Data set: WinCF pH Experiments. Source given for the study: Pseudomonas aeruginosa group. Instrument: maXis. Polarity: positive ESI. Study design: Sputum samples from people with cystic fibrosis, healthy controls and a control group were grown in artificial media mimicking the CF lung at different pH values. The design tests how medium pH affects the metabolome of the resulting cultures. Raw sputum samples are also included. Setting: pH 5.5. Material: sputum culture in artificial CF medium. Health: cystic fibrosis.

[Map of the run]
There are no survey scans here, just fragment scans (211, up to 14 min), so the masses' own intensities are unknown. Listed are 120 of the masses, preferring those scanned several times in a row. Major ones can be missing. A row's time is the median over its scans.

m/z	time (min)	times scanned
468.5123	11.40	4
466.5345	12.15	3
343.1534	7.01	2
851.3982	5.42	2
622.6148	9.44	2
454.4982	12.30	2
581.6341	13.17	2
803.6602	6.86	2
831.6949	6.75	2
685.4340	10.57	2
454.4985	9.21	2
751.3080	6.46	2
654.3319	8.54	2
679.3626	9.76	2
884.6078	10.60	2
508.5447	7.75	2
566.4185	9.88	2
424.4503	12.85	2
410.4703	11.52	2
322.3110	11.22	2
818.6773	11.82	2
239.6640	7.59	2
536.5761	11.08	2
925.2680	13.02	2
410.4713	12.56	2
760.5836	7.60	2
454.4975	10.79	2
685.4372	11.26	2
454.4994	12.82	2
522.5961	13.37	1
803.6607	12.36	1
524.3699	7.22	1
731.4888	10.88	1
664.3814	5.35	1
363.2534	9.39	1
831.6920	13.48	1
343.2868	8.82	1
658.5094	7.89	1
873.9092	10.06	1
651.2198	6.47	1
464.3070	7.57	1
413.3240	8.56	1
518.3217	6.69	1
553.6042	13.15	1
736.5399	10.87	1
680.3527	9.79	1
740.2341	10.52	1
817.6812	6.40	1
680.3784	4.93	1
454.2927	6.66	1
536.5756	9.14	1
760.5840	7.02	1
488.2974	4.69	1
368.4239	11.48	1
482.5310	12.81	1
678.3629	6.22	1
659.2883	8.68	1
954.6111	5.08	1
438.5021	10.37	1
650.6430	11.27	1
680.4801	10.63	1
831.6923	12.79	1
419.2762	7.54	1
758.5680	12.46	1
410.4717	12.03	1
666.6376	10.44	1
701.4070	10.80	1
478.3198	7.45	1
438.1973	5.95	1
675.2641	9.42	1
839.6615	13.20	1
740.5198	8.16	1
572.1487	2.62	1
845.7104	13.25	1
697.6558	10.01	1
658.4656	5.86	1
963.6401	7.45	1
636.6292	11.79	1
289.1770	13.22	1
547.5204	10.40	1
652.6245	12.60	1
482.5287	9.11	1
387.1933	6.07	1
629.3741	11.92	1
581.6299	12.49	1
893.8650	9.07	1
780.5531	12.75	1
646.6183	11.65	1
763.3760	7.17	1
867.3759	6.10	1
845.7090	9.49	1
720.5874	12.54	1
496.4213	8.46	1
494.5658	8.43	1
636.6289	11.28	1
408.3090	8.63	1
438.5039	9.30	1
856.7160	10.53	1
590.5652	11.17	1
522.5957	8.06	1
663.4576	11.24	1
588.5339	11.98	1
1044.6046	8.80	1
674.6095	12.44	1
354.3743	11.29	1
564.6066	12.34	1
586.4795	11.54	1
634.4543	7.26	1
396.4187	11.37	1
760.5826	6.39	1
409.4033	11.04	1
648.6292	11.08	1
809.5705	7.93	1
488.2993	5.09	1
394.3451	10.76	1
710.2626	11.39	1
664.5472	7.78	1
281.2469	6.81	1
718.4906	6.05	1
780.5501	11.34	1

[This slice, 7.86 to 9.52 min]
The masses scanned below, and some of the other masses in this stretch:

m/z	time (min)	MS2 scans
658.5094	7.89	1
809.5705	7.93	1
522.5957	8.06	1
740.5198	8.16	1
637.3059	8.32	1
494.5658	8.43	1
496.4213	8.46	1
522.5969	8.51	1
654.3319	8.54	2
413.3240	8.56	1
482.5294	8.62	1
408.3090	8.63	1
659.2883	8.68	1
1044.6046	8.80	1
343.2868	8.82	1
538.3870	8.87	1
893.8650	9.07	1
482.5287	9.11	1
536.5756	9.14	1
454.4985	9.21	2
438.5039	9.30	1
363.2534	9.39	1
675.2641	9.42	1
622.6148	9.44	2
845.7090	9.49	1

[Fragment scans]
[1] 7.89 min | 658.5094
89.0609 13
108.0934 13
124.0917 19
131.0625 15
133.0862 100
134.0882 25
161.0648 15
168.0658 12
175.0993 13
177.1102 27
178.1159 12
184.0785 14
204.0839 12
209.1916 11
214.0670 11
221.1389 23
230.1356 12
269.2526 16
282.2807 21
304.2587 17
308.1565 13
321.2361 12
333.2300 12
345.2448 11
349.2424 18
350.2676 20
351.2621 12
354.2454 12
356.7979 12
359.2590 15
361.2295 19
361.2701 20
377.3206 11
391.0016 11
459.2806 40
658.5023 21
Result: Ion formula probably C33H72NO11+.

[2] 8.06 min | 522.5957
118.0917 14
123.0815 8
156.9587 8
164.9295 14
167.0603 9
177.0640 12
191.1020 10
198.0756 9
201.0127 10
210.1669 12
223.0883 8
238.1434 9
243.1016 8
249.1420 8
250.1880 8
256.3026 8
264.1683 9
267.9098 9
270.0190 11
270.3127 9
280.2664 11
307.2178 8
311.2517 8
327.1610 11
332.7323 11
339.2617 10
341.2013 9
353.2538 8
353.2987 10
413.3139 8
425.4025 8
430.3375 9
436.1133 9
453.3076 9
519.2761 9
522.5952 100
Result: Ion formula probably C36H76N+. This scan alone may not settle the call. Much of the strong signal is not assigned to this ion.

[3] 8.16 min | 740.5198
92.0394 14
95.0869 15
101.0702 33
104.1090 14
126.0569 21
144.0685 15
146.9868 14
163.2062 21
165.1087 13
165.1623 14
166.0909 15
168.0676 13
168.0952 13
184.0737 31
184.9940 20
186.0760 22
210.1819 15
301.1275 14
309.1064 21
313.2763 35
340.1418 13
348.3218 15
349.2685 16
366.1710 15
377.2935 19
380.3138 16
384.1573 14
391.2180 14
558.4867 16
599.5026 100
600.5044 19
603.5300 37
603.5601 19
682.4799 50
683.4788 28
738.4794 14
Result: Ion formula probably C41H75NO8P+. Likely class: Glycerophospholipids.
Annotated peaks: 186.0760 = C8H12NO4+; 313.2763 = C22H35N+•; 340.1418 = C17H25O5P+•; 366.1710 = C22H24NO4+; 377.2935 = C23H39NO3+•; 380.3138 = C23H42NO3+; 558.4867 = C36H64NO3+; 599.5026 = C39H67O4+; 603.5300 = C39H71O4+; 603.5601 = C39H73NO3+•; 682.4799 = C38H69NO7P+ (loss of C3H6O)

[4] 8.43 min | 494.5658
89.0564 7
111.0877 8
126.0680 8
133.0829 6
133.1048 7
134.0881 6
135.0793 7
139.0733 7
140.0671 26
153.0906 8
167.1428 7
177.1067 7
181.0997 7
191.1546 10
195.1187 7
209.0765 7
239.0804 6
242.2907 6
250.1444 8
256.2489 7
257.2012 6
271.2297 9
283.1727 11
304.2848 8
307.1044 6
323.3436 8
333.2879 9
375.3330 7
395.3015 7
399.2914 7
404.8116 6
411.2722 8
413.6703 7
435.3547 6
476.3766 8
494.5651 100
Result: Ion formula probably C34H72N+.

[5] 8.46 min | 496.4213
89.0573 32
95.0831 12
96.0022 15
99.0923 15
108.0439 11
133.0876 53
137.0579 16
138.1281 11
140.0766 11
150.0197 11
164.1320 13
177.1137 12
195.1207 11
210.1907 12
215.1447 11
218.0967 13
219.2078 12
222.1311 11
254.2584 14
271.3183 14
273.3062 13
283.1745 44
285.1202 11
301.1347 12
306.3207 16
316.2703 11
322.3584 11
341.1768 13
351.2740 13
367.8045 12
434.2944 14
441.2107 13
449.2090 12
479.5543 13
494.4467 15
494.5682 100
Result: Ion formula probably C26H58NO7+. Much of the strong signal is not assigned to this ion.

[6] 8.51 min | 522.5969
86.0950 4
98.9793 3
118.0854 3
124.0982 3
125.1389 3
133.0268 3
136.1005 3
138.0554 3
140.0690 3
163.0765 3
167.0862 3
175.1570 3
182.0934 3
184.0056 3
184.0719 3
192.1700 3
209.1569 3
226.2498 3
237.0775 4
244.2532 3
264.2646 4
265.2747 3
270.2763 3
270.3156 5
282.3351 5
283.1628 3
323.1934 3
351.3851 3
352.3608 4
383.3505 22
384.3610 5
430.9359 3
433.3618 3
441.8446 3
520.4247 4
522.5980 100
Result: Ion formula probably C36H76N+.

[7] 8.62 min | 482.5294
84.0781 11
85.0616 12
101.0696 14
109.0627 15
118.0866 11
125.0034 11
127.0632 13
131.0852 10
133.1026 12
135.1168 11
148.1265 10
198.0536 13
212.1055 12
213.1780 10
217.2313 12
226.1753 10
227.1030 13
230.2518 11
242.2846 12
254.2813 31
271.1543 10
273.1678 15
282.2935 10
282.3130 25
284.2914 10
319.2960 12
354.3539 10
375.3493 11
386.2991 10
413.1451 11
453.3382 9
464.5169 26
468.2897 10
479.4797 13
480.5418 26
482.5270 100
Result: The ion is C32H68NO+. This scan alone may not settle the call. Much of the strong signal is not assigned to this ion.

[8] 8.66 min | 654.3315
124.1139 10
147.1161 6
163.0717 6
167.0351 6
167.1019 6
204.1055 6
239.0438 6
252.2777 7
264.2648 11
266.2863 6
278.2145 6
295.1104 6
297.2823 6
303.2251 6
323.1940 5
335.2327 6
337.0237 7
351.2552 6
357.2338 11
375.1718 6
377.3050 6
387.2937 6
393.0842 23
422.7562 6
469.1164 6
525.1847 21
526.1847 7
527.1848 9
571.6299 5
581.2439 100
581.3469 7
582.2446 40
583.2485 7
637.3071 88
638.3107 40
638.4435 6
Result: Ion formula probably C33H54NO8P2+. This spectrum alone may not be enough to confirm it.
Candidates for C33H50O8P2 [M+NH4]+, with the chance of each: CC(C)(C)c1ccc(OP2(=O)OCC3(CO2)COP(=O)(Oc2ccc(C(C)(C)C)cc2C(C)(C)C)OC3)c(C(C)(C)C)c1: 30%; not listed: 70%
Annotated peaks: 147.1161 = C11H15+; 239.0438 = C4H17O7P2+; 335.2327 = C17H36O4P+; 375.1718 = C21H28O4P+; 377.3050 = C24H41O3+; 393.0842 = C15H23O8P2+; 469.1164 = C21H27O8P2+; 581.2439 = C29H43O8P2+ (loss of C4H11N); 637.3071 = C33H51O8P2+ (loss of NH3)

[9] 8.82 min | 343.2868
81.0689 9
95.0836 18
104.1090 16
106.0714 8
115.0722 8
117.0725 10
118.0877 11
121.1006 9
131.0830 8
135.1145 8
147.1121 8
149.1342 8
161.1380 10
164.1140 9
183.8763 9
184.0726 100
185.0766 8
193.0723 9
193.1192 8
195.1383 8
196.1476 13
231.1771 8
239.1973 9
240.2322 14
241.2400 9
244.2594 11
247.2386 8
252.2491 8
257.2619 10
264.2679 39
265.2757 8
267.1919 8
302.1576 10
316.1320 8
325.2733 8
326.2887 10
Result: Low-mass fragments fit 121.1006 C9H13+.

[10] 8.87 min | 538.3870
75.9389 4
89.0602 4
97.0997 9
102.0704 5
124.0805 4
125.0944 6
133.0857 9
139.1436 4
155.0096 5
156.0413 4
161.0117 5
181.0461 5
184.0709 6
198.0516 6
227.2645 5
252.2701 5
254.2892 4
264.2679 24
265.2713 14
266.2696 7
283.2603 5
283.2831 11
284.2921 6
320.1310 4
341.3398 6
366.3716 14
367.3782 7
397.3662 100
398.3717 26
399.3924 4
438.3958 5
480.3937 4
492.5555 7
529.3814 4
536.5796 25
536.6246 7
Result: Ion formula probably C27H57NO7P+. Likely class: Glycerophospholipids. This scan alone may not settle the call.
Annotated peaks: 155.0096 = C3H8O5P+; 156.0413 = C3H11NO4P+; 198.0516 = C5H13NO5P+; 264.2679 = C18H34N+; 341.3398 = C22H45O2+; 366.3716 = C24H48NO+; 397.3662 = C25H49O3+; 438.3958 = C27H52NO3+

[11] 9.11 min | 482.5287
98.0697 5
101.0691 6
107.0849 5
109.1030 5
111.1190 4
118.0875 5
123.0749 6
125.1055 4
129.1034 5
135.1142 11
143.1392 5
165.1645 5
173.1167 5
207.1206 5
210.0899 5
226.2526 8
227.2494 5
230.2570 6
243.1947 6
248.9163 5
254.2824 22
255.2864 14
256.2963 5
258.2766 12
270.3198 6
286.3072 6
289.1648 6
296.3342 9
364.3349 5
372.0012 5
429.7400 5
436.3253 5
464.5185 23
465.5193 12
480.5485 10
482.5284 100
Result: The ion is C32H68NO+. This scan alone may not settle the call.

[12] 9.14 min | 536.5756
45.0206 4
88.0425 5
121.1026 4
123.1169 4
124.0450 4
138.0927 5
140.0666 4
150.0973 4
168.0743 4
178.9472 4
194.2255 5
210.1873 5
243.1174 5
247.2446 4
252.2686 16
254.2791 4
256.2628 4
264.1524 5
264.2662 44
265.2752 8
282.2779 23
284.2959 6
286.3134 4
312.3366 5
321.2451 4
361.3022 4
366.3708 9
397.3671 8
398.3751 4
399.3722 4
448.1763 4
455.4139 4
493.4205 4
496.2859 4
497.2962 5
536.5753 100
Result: Ion formula probably C36H74NO+.

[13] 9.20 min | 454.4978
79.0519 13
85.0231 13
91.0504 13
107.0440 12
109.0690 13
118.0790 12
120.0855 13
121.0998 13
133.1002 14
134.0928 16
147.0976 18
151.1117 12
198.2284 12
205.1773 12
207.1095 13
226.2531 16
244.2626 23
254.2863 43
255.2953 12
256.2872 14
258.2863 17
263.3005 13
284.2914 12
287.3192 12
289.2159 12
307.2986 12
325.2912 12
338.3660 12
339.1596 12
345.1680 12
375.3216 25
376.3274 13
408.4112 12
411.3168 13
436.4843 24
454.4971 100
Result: Ion formula probably C30H64NO+. Much of the strong signal is not assigned to this ion.

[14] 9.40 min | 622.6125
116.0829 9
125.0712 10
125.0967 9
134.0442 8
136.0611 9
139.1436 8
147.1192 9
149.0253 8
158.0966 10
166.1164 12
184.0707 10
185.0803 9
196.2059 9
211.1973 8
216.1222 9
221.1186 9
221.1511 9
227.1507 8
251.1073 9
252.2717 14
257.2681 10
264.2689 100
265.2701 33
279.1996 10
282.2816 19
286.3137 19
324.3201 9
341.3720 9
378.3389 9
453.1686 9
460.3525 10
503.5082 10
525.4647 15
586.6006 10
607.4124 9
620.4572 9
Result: Probably Cer 40:1;O2, C40H79NO3, as [M+H]+.

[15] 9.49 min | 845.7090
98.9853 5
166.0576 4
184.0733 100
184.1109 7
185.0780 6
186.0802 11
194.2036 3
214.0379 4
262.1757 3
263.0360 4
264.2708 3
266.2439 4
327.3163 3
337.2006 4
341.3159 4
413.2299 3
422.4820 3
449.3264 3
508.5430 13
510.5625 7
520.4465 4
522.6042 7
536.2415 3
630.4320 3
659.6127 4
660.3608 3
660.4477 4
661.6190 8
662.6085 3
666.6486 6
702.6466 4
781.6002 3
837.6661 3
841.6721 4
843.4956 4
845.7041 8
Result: Ion formula probably C48H98N2O7P+.
Annotated peaks: 184.1109 = C13H14N+; 508.5430 = C34H70NO+; 510.5625 = C34H72NO+; 661.6190 = C42H81N2O3+; 845.7041 = precursor

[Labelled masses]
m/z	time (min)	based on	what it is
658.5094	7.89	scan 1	tentatively C33H72NO11+
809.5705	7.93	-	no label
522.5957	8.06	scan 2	tentatively C36H76N+ (the spectrum may be mixed)
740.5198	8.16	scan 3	tentatively C41H75NO8P+
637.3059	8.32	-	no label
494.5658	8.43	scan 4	tentatively C34H72N+
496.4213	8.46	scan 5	tentatively C26H58NO7+ (the spectrum may be mixed)
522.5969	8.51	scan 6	tentatively C36H76N+
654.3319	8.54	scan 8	tentatively C33H54NO8P2+
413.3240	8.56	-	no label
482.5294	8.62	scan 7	probably C32H68NO+ (the spectrum may be mixed)
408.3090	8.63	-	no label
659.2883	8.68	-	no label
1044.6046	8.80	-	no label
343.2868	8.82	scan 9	no label
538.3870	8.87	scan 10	tentatively C27H57NO7P+
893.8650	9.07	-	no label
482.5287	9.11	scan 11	probably C32H68NO+
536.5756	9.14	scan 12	tentatively C36H74NO+
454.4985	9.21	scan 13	tentatively C30H64NO+ (the spectrum may be mixed)
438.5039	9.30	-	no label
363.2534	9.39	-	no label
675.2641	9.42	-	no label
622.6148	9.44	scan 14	likely Cer 40:1;O2, C40H79NO3 [M+H]+
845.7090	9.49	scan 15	tentatively C48H98N2O7P+